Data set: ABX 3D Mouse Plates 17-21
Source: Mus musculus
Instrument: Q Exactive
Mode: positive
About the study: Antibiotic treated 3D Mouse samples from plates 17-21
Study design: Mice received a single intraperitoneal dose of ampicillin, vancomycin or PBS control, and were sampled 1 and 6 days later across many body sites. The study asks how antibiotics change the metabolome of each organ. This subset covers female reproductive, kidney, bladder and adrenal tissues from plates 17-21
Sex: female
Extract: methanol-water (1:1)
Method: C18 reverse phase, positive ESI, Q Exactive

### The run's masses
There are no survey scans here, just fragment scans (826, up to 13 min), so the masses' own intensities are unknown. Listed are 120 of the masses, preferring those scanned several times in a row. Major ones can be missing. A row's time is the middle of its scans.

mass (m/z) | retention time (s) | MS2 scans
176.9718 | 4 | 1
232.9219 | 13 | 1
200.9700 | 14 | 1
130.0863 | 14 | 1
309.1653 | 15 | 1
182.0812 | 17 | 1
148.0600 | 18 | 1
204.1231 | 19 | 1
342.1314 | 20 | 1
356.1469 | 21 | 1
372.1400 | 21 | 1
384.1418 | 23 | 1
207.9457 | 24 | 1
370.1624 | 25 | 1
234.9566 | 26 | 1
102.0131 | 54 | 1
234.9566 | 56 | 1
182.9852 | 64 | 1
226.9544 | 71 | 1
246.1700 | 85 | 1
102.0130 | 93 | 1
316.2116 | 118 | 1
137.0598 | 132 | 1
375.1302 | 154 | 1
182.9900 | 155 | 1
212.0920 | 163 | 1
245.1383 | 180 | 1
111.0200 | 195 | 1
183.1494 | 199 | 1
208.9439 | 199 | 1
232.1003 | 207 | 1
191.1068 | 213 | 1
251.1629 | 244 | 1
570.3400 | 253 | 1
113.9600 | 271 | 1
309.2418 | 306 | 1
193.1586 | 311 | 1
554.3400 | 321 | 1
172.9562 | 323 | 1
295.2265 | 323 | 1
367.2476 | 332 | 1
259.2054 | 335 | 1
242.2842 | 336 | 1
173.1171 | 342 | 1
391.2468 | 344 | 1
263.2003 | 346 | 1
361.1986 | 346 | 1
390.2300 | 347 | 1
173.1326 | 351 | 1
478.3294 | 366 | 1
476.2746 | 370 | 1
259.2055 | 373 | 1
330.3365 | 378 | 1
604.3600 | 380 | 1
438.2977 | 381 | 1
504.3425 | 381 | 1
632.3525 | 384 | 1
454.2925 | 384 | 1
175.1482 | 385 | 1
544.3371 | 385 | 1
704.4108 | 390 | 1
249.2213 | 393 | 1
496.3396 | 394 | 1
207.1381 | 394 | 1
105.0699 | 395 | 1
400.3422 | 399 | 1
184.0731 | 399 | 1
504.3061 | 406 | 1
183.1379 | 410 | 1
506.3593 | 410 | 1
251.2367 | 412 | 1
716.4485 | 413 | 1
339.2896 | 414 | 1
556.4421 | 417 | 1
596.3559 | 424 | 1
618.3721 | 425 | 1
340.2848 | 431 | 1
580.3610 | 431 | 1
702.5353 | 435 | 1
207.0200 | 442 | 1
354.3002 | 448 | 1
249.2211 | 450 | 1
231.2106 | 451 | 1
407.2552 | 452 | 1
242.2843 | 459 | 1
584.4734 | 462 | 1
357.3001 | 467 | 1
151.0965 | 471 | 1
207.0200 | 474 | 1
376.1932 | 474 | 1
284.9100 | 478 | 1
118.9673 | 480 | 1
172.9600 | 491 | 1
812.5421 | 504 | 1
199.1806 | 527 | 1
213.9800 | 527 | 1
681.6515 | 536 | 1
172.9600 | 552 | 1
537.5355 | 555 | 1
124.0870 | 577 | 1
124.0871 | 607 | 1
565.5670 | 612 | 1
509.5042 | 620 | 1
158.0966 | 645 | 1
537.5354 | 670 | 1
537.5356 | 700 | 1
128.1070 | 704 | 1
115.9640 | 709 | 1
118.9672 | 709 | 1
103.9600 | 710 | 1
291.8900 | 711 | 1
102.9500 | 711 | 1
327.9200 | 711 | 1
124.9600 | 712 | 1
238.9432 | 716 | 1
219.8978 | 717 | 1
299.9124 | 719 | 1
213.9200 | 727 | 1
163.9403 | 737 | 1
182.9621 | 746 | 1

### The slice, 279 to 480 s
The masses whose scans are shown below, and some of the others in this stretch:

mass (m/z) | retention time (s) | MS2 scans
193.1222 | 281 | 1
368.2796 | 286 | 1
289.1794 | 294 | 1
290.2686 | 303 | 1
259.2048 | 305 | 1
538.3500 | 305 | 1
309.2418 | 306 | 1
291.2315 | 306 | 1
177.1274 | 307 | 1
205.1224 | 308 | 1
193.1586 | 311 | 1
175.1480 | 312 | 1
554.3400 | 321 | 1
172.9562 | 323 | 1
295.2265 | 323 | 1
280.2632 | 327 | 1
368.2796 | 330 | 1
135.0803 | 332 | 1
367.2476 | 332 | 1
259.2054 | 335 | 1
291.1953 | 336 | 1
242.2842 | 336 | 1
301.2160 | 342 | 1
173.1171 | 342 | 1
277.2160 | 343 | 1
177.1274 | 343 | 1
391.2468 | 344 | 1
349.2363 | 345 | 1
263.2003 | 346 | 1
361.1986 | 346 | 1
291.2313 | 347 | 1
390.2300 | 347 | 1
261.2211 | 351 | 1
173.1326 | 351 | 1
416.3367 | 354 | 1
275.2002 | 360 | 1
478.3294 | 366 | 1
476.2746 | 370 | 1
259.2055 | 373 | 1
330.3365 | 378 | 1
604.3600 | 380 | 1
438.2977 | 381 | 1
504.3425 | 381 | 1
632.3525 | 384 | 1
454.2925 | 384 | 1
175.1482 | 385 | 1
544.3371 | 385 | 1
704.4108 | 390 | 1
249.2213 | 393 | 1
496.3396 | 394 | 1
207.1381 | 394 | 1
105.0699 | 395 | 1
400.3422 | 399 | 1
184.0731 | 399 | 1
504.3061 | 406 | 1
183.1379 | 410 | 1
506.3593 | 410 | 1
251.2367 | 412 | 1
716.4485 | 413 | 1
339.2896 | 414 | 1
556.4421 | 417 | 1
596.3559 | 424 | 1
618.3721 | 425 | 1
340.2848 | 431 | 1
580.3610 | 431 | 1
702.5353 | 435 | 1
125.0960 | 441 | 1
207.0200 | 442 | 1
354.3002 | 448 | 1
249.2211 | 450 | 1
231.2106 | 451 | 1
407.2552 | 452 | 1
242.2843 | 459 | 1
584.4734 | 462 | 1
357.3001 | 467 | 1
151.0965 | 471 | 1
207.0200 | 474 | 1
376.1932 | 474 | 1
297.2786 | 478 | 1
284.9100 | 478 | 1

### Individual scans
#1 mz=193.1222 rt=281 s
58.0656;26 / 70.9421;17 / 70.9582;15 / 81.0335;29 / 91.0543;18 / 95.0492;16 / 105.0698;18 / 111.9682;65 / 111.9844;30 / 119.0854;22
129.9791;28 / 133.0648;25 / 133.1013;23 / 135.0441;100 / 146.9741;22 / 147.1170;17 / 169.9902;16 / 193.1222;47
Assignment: Composition C12H17O2+; not identified further.
Peaks: 81.0335: C5H5O+; 91.0543: C7H7+; 95.0492: C6H7O+ loss of C6H10O; 105.0698: C8H9+ loss of C4H8O2; 119.0854: C9H11+ loss of C3H6O2; 133.0648: C9H9O+ loss of C3H8O; 133.1013: C10H13+ loss of C2H4O2; 135.0441: C8H7O2+ loss of C4H10; 147.1170: C11H15+ loss of CH2O2; 193.1222: C12H17O2+ (precursor)
Chance of each structure for C12H18O3 [M+H-H2O]+: 2-furan-octanoic acid, O=C(O)CCCCCCCc1ccco1 (0.46); Jasmonic acid, CCC=CCC1C(=O)CCC1CC(=O)O (0.05); something else (0.49)

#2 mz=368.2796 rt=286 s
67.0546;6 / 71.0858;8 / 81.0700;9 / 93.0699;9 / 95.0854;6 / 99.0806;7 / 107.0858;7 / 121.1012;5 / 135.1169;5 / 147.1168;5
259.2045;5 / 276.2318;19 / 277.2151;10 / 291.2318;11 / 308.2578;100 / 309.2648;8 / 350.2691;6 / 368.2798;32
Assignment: Composition C21H38NO4+; not identified further.
Peaks: 67.0546: C5H7+; 71.0858: C5H11+; 81.0700: C6H9+; 93.0699: C7H9+; 95.0854: C7H11+; 99.0806: C6H11O+; 107.0858: C8H11+; 121.1012: C9H13+; 135.1169: C10H15+; 147.1168: C11H15+; 276.2318: C18H30NO+ loss of C3H8O3; 291.2318: C19H31O2+ loss of C2H7NO2; 308.2578: C19H34NO2+ loss of C2H4O2; 350.2691: C21H36NO3+ loss of H2O; 368.2798: C21H38NO4+ (precursor)

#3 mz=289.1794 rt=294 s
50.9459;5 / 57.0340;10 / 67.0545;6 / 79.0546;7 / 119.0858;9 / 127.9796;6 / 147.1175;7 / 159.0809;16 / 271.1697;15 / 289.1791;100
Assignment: Composition C18H25O3+; not identified further.
Peaks: 57.0340: C3H5O+; 67.0545: C5H7+; 79.0546: C6H7+; 119.0858: C9H11+; 147.1175: C11H15+; 159.0809: C11H11O+; 271.1697: C18H23O2+ loss of H2O; 289.1791: C18H25O3+ (precursor)

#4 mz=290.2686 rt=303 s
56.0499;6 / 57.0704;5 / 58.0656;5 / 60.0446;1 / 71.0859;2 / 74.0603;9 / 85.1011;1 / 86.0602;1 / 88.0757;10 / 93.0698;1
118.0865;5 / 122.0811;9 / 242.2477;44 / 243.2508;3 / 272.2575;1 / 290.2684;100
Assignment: Composition C16H36NO3+; not identified further. Likely class: Organonitrogen compounds.
Peaks: 56.0499: C3H6N+; 57.0704: C4H9+; 58.0656: C3H8N+; 71.0859: C5H11+; 74.0603: C3H8NO+; 88.0757: C4H10NO+; 118.0865: C5H12NO2+; 122.0811: C4H12NO3+; 242.2477: C15H32NO+ loss of CH4O2; 290.2684: C16H36NO3+ (precursor)

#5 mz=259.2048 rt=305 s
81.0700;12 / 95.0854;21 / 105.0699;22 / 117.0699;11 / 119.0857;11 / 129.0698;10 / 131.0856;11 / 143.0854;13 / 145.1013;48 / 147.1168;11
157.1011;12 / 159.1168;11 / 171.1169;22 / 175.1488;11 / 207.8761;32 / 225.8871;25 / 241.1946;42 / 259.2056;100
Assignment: Composition C18H27O+; not identified further.
Peaks: 81.0700: C6H9+; 95.0854: C7H11+; 105.0699: C8H9+; 117.0699: C9H9+; 119.0857: C9H11+; 129.0698: C10H9+; 131.0856: C10H11+; 143.0854: C11H11+; 145.1013: C11H13+; 147.1168: C11H15+; 157.1011: C12H13+; 159.1168: C12H15+; 171.1169: C13H15+ loss of C5H12O; 175.1488: C13H19+ loss of C5H8O; 241.1946: C18H25+ loss of H2O; 259.2056: C18H27O+ (precursor)

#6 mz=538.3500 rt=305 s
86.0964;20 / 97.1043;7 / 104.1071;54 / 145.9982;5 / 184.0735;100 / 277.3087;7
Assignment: [M+H]+ of LPC 18:1;O, C26H52NO8P.
Peaks: 86.0964: C5H12N+; 104.1071: C5H14NO+; 184.0735: C5H15NO4P+

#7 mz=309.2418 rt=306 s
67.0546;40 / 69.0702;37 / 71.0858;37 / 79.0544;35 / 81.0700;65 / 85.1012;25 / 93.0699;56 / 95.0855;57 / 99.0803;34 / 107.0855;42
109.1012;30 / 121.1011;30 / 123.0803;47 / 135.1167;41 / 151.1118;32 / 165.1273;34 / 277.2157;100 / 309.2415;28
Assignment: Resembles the [M+H]+ spectrum of FA 18:3;O (m/z 295.2268); the precursor differs by +CH2. Formula C19H32O3, [M+H]+. Most simply one more CH2 (methylated form or homolog), position undetermined. The scaffold is a hypothesis.
Peaks: 67.0546: C5H7+; 69.0702: C5H9+; 71.0858: C5H11+; 79.0544: C6H7+; 81.0700: C6H9+; 85.1012: C6H13+; 93.0699: C7H9+; 95.0855: C7H11+; 99.0803: C6H11O+; 107.0855: C8H11+; 109.1012: C8H13+; 121.1011: C9H13+; 123.0803: C8H11O+; 135.1167: C10H15+; 151.1118: C10H15O+; 165.1273: C11H17O+; 277.2157: C18H29O2+ loss of CH4O; 309.2415: C19H33O3+ (precursor)

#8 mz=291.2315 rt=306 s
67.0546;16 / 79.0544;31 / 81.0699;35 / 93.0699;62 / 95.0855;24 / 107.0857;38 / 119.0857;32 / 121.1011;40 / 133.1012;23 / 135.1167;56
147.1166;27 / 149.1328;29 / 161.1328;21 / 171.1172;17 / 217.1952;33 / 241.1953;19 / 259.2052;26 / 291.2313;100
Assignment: Elutes with scan 7, and the two masses fit one molecule, C19H32O3, as [M+H]+ there and [M+H-H2O]+ here. That would make the ion C19H31O2+.
Peaks: 67.0546: C5H7+; 79.0544: C6H7+; 81.0699: C6H9+; 93.0699: C7H9+; 95.0855: C7H11+; 107.0857: C8H11+; 119.0857: C9H11+; 121.1011: C9H13+; 133.1012: C10H13+; 135.1167: C10H15+; 147.1166: C11H15+; 149.1328: C11H17+; 161.1328: C12H17+; 217.1952: C16H25+ loss of C3H6O2; 241.1953: C18H25+; 259.2052: C18H27O+ loss of CH4O; 291.2313: C19H31O2+ (precursor)

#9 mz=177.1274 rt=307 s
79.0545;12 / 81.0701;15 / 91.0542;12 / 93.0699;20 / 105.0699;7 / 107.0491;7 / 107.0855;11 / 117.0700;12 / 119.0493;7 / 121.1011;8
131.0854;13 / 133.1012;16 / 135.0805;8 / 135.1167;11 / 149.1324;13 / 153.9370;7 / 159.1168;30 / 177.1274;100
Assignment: Composition C12H17O+; not identified further.
Peaks: 79.0545: C6H7+ loss of C6H10O; 81.0701: C6H9+ loss of C6H8O; 91.0542: C7H7+ loss of C5H10O; 93.0699: C7H9+ loss of C5H8O; 105.0699: C8H9+ loss of C4H8O; 107.0491: C7H7O+ loss of C5H10; 107.0855: C8H11+ loss of C4H6O; 117.0700: C9H9+ loss of C3H8O; 119.0493: C8H7O+ loss of C4H10; 121.1011: C9H13+ loss of C3H4O; 131.0854: C10H11+ loss of C2H6O; 133.1012: C10H13+ loss of C2H4O; 135.0805: C9H11O+ loss of C3H6; 135.1167: C10H15+ loss of C2H2O; 149.1324: C11H17+ loss of CO; 159.1168: C12H15+ loss of H2O; 177.1274: C12H17O+ (precursor)

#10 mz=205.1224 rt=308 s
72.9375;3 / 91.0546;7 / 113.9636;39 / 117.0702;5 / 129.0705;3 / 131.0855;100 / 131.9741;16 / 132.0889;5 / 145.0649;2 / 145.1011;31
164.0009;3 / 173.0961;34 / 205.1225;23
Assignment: Composition C13H17O2+; not identified further.
Peaks: 91.0546: C7H7+; 117.0702: C9H9+ loss of C4H8O2; 131.0855: C10H11+ loss of C3H6O2; 145.1011: C11H13+ loss of C2H4O2; 173.0961: C12H13O+ loss of CH4O; 205.1225: C13H17O2+ (precursor)

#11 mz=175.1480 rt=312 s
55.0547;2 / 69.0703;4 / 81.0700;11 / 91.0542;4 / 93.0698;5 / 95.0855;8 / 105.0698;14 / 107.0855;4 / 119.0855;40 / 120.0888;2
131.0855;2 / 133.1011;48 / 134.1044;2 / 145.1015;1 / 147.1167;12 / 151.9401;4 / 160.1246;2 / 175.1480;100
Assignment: Composition C13H19+; not identified further.
Peaks: 55.0547: C4H7+; 69.0703: C5H9+; 81.0700: C6H9+ loss of C7H10; 91.0542: C7H7+ loss of C6H12; 93.0698: C7H9+ loss of C6H10; 95.0855: C7H11+ loss of C6H8; 105.0698: C8H9+ loss of C5H10; 107.0855: C8H11+ loss of C5H8; 119.0855: C9H11+ loss of C4H8; 131.0855: C10H11+ loss of C3H8; 133.1011: C10H13+ loss of C3H6; 147.1167: C11H15+ loss of C2H4; 175.1480: C13H19+ (precursor)
Chance of each structure for C13H20O [M+H-H2O]+: 2,5,5-trimethyl-1,3,6,7-tetrahydronaphthalen-2-ol, CC1(O)CC=C2C(=CCCC2(C)C)C1 (0.12); CC1=CC2=CC(O)CC(C)(C)C2CC1 (in silico) (0.03); something else (0.85)

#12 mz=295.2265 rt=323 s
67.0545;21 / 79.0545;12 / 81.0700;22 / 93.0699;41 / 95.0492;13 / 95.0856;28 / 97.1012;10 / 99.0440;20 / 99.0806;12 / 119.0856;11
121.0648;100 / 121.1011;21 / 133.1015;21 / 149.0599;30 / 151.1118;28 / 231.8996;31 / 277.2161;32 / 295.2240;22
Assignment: Composition C18H31O3+; not identified further.
Peaks: 67.0545: C5H7+; 79.0545: C6H7+; 81.0700: C6H9+; 93.0699: C7H9+; 95.0492: C6H7O+; 95.0856: C7H11+; 97.1012: C7H13+; 99.0440: C5H7O2+; 99.0806: C6H11O+; 119.0856: C9H11+; 121.0648: C8H9O+; 121.1011: C9H13+; 133.1015: C10H13+; 149.0599: C9H9O2+; 151.1118: C10H15O+; 277.2161: C18H29O2+ loss of H2O; 295.2240: C18H31O3+ (precursor)

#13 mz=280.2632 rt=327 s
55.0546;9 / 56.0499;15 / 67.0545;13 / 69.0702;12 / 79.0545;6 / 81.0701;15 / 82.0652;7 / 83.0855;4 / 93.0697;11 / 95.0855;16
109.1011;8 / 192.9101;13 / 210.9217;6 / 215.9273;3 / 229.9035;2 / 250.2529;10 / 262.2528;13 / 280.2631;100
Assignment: Composition C18H34NO+; not identified further.
Peaks: 55.0546: C4H7+; 56.0499: C3H6N+; 67.0545: C5H7+; 69.0702: C5H9+; 79.0545: C6H7+; 81.0701: C6H9+; 82.0652: C5H8N+; 83.0855: C6H11+; 93.0697: C7H9+; 95.0855: C7H11+; 109.1011: C8H13+; 250.2529: C17H32N+ loss of CH2O; 262.2528: C18H32N+ loss of H2O; 280.2631: C18H34NO+ (precursor)

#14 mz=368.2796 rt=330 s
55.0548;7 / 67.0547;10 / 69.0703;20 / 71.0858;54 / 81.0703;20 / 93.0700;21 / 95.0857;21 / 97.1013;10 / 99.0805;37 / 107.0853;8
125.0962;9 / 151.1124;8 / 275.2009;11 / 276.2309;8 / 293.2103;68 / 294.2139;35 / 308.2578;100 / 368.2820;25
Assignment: Composition C21H38NO4+; not identified further.
Peaks: 55.0548: C4H7+; 67.0547: C5H7+; 69.0703: C5H9+; 71.0858: C5H11+; 81.0703: C6H9+; 93.0700: C7H9+; 95.0857: C7H11+; 97.1013: C7H13+; 99.0805: C6H11O+; 107.0853: C8H11+; 125.0962: C8H13O+; 151.1124: C10H15O+; 275.2009: C18H27O2+; 293.2103: C18H29O3+ loss of C3H9NO; 308.2578: C19H34NO2+ loss of C2H4O2; 368.2820: C21H38NO4+ (precursor)

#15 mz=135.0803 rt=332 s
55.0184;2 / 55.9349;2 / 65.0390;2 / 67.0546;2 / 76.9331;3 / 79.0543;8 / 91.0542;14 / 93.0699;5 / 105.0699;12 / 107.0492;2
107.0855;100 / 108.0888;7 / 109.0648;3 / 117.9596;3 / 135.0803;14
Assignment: Likely formula C9H10O ([M+H]+, ion C9H11O+). Likely class: Benzene and substituted derivatives.
Peaks: 79.0543: C6H7+ loss of C3H4O; 91.0542: C7H7+ loss of C2H4O; 93.0699: C7H9+ loss of C2H2O; 105.0699: C8H9+ loss of CH2O; 107.0855: C8H11+ loss of CO; 135.0803: C9H11O+ (precursor)
Chance of each structure for C9H10O [M+H]+: 3,4-Dimethylbenzaldehyde, Cc1ccc(C=O)cc1C (0.15); 2,4-Dimethylbenzaldehyde, Cc1ccc(C=O)c(C)c1 (0.07); 3,5-Dimethylbenzaldehyde, Cc1cc(C)cc(C=O)c1 (0.04); something else (0.74)

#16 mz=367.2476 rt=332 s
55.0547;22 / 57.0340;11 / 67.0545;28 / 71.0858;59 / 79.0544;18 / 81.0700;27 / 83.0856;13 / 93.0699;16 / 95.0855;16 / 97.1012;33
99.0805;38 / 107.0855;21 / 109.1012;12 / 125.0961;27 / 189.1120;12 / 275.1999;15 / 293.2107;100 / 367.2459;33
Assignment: Composition C21H35O5+; not identified further.
Peaks: 55.0547: C4H7+; 57.0340: C3H5O+; 67.0545: C5H7+; 71.0858: C5H11+; 79.0544: C6H7+; 81.0700: C6H9+; 83.0856: C6H11+; 93.0699: C7H9+; 95.0855: C7H11+; 97.1012: C7H13+; 99.0805: C6H11O+; 107.0855: C8H11+; 109.1012: C8H13+; 125.0961: C8H13O+; 189.1120: C9H17O4+; 275.1999: C18H27O2+ loss of C3H8O3; 293.2107: C18H29O3+ loss of C3H6O2; 367.2459: C21H35O5+ (precursor)

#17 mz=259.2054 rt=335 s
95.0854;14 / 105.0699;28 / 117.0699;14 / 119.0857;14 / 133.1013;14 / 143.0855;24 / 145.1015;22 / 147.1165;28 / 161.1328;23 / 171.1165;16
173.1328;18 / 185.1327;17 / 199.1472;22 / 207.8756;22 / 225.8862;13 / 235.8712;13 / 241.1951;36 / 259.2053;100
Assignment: Composition C18H27O+; not identified further. Likely class: Fatty Acyls.
Peaks: 95.0854: C7H11+; 105.0699: C8H9+; 117.0699: C9H9+; 119.0857: C9H11+; 133.1013: C10H13+; 143.0855: C11H11+; 145.1015: C11H13+; 147.1165: C11H15+; 161.1328: C12H17+ loss of C6H10O; 171.1165: C13H15+ loss of C5H12O; 173.1328: C13H17+ loss of C5H10O; 185.1327: C14H17+ loss of C4H10O; 199.1472: C15H19+ loss of C3H8O; 241.1951: C18H25+ loss of H2O; 259.2053: C18H27O+ (precursor)

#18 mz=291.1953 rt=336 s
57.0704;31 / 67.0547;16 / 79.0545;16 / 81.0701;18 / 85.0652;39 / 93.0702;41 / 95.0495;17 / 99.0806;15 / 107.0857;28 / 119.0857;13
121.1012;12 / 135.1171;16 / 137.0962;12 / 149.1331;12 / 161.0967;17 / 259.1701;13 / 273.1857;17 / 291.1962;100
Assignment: Composition C18H27O3+; not identified further.
Peaks: 57.0704: C4H9+; 67.0547: C5H7+; 79.0545: C6H7+; 81.0701: C6H9+; 85.0652: C5H9O+; 93.0702: C7H9+; 95.0495: C6H7O+; 99.0806: C6H11O+; 107.0857: C8H11+; 119.0857: C9H11+; 121.1012: C9H13+; 135.1171: C10H15+; 137.0962: C9H13O+; 149.1331: C11H17+; 161.0967: C11H13O+; 259.1701: C17H23O2+ loss of CH4O; 273.1857: C18H25O2+ loss of H2O; 291.1962: C18H27O3+ (precursor)

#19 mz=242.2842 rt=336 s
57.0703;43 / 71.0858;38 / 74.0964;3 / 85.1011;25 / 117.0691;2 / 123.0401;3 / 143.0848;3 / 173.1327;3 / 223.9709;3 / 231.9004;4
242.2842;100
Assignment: Composition C16H36N+; not identified further.
Peaks: 57.0703: C4H9+; 71.0858: C5H11+; 74.0964: C4H12N+; 85.1011: C6H13+; 242.2842: C16H36N+ (precursor)

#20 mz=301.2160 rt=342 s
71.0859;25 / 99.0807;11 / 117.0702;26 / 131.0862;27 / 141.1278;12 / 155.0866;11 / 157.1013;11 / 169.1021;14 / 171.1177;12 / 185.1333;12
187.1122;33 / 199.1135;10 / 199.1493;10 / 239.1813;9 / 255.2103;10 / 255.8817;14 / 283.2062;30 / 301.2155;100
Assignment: Composition C20H29O2+; not identified further.
Peaks: 71.0859: C5H11+; 99.0807: C6H11O+; 117.0702: C9H9+; 131.0862: C10H11+; 141.1278: C9H17O+; 157.1013: C12H13+; 169.1021: C13H13+; 171.1177: C13H15+; 185.1333: C14H17+; 187.1122: C13H15O+; 255.2103: C19H27+ loss of CH2O2; 283.2062: C20H27O+ loss of H2O; 301.2155: C20H29O2+ (precursor)

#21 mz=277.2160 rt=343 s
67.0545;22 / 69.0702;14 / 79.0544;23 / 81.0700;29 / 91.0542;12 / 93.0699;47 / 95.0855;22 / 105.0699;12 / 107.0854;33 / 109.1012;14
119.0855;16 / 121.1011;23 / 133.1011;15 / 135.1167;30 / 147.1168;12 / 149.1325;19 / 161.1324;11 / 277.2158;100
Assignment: Composition C18H29O2+; not identified further.
Peaks: 67.0545: C5H7+; 69.0702: C5H9+; 79.0544: C6H7+; 81.0700: C6H9+; 91.0542: C7H7+; 93.0699: C7H9+; 95.0855: C7H11+; 105.0699: C8H9+; 107.0854: C8H11+; 109.1012: C8H13+; 119.0855: C9H11+; 121.1011: C9H13+; 133.1011: C10H13+; 135.1167: C10H15+; 147.1168: C11H15+; 149.1325: C11H17+; 161.1324: C12H17+; 277.2158: C18H29O2+ (precursor)

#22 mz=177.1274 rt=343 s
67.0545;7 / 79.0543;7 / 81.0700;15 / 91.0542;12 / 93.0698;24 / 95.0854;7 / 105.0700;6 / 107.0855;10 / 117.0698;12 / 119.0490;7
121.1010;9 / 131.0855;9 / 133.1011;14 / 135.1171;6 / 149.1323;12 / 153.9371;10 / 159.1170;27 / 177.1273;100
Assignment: Composition C12H17O+; not identified further.
Peaks: 67.0545: C5H7+; 79.0543: C6H7+ loss of C6H10O; 81.0700: C6H9+ loss of C6H8O; 91.0542: C7H7+ loss of C5H10O; 93.0698: C7H9+ loss of C5H8O; 95.0854: C7H11+ loss of C5H6O; 105.0700: C8H9+ loss of C4H8O; 107.0855: C8H11+ loss of C4H6O; 117.0698: C9H9+ loss of C3H8O; 119.0490: C8H7O+ loss of C4H10; 121.1010: C9H13+ loss of C3H4O; 131.0855: C10H11+ loss of C2H6O; 133.1011: C10H13+ loss of C2H4O; 135.1171: C10H15+ loss of C2H2O; 149.1323: C11H17+ loss of CO; 159.1170: C12H15+ loss of H2O; 177.1273: C12H17O+ (precursor)

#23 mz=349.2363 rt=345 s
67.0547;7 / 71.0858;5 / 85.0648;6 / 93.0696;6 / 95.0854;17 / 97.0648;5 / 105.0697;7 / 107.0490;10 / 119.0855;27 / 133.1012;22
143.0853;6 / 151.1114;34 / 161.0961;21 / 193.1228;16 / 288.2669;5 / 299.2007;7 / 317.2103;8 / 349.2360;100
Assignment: Composition C21H33O4+; not identified further.
Peaks: 67.0547: C5H7+; 71.0858: C5H11+; 85.0648: C5H9O+; 93.0696: C7H9+; 95.0854: C7H11+; 97.0648: C6H9O+; 105.0697: C8H9+; 107.0490: C7H7O+; 119.0855: C9H11+; 133.1012: C10H13+; 143.0853: C11H11+; 151.1114: C10H15O+; 161.0961: C11H13O+; 193.1228: C12H17O2+; 299.2007: C20H27O2+; 317.2103: C20H29O3+ loss of CH4O; 349.2360: C21H33O4+ (precursor)

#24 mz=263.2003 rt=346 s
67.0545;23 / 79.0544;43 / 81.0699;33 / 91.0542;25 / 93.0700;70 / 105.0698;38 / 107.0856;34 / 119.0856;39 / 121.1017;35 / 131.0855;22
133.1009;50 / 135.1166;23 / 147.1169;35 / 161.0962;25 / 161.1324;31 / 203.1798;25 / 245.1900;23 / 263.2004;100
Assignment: Composition C17H27O2+; not identified further.
Peaks: 67.0545: C5H7+; 79.0544: C6H7+; 81.0699: C6H9+; 91.0542: C7H7+; 93.0700: C7H9+; 105.0698: C8H9+; 107.0856: C8H11+; 119.0856: C9H11+; 121.1017: C9H13+; 131.0855: C10H11+; 133.1009: C10H13+; 135.1166: C10H15+; 147.1169: C11H15+; 161.0962: C11H13O+; 161.1324: C12H17+; 203.1798: C15H23+ loss of C2H4O2; 245.1900: C17H25O+ loss of H2O; 263.2004: C17H27O2+ (precursor)

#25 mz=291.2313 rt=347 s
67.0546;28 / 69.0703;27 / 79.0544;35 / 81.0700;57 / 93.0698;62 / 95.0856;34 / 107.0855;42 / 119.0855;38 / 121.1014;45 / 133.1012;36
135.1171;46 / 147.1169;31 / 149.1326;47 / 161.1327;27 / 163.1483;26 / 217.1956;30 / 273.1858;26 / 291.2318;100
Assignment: Composition C19H31O2+; not identified further. Likely class: Fatty Acyls.
Peaks: 67.0546: C5H7+; 69.0703: C5H9+; 79.0544: C6H7+; 81.0700: C6H9+; 93.0698: C7H9+; 95.0856: C7H11+; 107.0855: C8H11+; 119.0855: C9H11+; 121.1014: C9H13+; 133.1012: C10H13+; 135.1171: C10H15+; 147.1169: C11H15+; 149.1326: C11H17+; 161.1327: C12H17+; 163.1483: C12H19+; 217.1956: C16H25+ loss of C3H6O2; 291.2318: C19H31O2+ (precursor)

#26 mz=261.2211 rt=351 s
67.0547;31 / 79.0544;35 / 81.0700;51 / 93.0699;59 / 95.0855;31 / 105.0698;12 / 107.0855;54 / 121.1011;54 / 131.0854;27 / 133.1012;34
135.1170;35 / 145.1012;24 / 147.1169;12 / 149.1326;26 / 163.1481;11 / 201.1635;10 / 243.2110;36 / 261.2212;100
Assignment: Composition C18H29O+; not identified further.
Peaks: 67.0547: C5H7+; 79.0544: C6H7+; 81.0700: C6H9+; 93.0699: C7H9+; 95.0855: C7H11+; 105.0698: C8H9+; 107.0855: C8H11+; 121.1011: C9H13+; 131.0854: C10H11+; 133.1012: C10H13+; 135.1170: C10H15+; 145.1012: C11H13+; 147.1169: C11H15+; 149.1326: C11H17+; 163.1481: C12H19+ loss of C6H10O; 201.1635: C15H21+ loss of C3H8O; 243.2110: C18H27+ loss of H2O; 261.2212: C18H29O+ (precursor)

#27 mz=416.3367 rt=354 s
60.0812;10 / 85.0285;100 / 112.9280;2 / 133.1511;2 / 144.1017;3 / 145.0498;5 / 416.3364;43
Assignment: [M+H]+ of CAR 16:0;O, C23H45NO5 (rule-based lipid annotation). Only the carbons, unsaturation and extra oxygens of the chain are known.
Peaks: 60.0812: C3H10N+; 85.0285: C4H5O2+; 145.0498: C6H9O4+; 416.3364: C23H46NO5+ (precursor)

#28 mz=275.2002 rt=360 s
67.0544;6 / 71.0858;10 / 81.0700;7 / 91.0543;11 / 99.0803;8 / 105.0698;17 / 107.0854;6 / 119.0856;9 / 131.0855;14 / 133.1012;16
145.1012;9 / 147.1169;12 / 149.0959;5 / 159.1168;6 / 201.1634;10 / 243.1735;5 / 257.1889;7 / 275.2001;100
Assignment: Composition C18H27O2+; not identified further. Likely class: Fatty Acyls.
Peaks: 67.0544: C5H7+; 71.0858: C5H11+; 81.0700: C6H9+; 91.0543: C7H7+; 99.0803: C6H11O+; 105.0698: C8H9+; 107.0854: C8H11+; 119.0856: C9H11+; 131.0855: C10H11+; 133.1012: C10H13+; 145.1012: C11H13+; 147.1169: C11H15+; 149.0959: C10H13O+; 159.1168: C12H15+; 201.1634: C15H21+ loss of C3H6O2; 243.1735: C17H23O+ loss of CH4O; 275.2001: C18H27O2+ (precursor)

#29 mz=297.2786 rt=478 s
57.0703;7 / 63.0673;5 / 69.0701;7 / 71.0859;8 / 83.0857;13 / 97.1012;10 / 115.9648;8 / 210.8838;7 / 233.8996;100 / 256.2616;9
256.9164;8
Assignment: Fragments with one fitting formula: 97.1012 C7H13+, 83.0857 C6H11+, 71.0859 C5H11+, 69.0701 C5H9+, 57.0703 C4H9+.

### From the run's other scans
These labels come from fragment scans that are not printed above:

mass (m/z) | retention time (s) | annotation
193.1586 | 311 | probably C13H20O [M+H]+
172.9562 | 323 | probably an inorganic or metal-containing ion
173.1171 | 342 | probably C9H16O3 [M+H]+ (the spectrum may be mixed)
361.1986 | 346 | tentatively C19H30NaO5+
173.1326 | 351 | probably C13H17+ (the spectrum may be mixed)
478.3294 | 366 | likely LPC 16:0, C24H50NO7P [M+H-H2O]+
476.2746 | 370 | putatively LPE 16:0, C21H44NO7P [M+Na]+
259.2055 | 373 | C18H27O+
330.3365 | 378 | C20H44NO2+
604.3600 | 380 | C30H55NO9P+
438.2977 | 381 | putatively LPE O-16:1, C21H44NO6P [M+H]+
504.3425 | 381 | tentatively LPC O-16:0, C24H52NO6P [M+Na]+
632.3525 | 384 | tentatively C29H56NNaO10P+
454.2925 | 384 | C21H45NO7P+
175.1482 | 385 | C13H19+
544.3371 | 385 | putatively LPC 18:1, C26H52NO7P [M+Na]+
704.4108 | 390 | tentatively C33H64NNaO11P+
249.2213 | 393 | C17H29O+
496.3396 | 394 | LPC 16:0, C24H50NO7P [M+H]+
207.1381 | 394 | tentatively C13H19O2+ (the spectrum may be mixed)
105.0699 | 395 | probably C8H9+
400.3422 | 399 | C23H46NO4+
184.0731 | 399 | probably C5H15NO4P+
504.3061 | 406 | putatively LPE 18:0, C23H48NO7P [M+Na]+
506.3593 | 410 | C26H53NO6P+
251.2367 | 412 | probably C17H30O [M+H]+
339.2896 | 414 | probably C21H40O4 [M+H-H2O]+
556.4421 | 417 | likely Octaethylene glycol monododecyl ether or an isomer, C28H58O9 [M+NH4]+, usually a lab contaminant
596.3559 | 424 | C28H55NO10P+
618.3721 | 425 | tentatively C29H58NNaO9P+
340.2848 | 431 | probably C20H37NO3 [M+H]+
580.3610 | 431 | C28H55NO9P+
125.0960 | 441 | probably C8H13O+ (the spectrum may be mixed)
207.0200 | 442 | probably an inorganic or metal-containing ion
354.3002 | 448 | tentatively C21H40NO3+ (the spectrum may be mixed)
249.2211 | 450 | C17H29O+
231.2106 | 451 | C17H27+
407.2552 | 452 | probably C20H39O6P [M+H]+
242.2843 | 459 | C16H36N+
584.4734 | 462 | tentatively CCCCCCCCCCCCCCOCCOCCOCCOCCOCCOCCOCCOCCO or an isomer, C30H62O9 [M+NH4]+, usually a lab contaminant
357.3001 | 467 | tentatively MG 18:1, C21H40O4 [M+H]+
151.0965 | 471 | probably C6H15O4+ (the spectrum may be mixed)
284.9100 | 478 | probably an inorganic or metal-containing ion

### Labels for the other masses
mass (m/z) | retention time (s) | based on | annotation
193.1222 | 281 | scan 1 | C12H17O2+
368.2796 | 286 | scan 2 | C21H38NO4+
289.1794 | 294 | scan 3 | C18H25O3+
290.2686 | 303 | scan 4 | C16H36NO3+
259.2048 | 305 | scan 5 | C18H27O+
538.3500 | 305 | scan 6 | LPC 18:1;O, C26H52NO8P [M+H]+
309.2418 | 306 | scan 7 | probably C19H32O3 [M+H]+
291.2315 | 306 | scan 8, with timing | probably [M+H-H2O]+ of the molecule that gives 309.2418 (C19H32O3)
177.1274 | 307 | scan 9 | C12H17O+
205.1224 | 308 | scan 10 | C13H17O2+
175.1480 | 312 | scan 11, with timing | probably [M+H-H2O]+ of the molecule that gives 193.1586 (C13H20O)
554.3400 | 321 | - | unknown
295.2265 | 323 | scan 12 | C18H31O3+
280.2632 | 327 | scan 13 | C18H34NO+
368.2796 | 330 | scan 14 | C21H38NO4+
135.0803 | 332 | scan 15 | probably C9H10O [M+H]+
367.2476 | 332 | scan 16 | C21H35O5+
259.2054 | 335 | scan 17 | C18H27O+
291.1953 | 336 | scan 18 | C18H27O3+
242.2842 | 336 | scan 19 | C16H36N+
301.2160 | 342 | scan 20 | C20H29O2+
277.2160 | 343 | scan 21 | C18H29O2+
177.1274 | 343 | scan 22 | C12H17O+
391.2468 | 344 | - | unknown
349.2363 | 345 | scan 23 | C21H33O4+
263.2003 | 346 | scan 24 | C17H27O2+
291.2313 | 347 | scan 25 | C19H31O2+
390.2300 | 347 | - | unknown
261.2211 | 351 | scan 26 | C18H29O+
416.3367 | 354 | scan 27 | CAR 16:0;O, C23H45NO5 [M+H]+
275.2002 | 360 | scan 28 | C18H27O2+
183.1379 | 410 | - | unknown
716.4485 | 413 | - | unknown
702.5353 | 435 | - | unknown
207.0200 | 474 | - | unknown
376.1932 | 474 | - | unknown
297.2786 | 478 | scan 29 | unknown

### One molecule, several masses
- At 306 s, 2 masses probably come from one molecule, C19H32O3: 309.2418 [M+H]+ and 291.2315 [M+H-H2O]+.
- At 311 s, 2 masses probably come from one molecule, C13H20O: 193.1586 [M+H]+ and 175.1480 [M+H-H2O]+.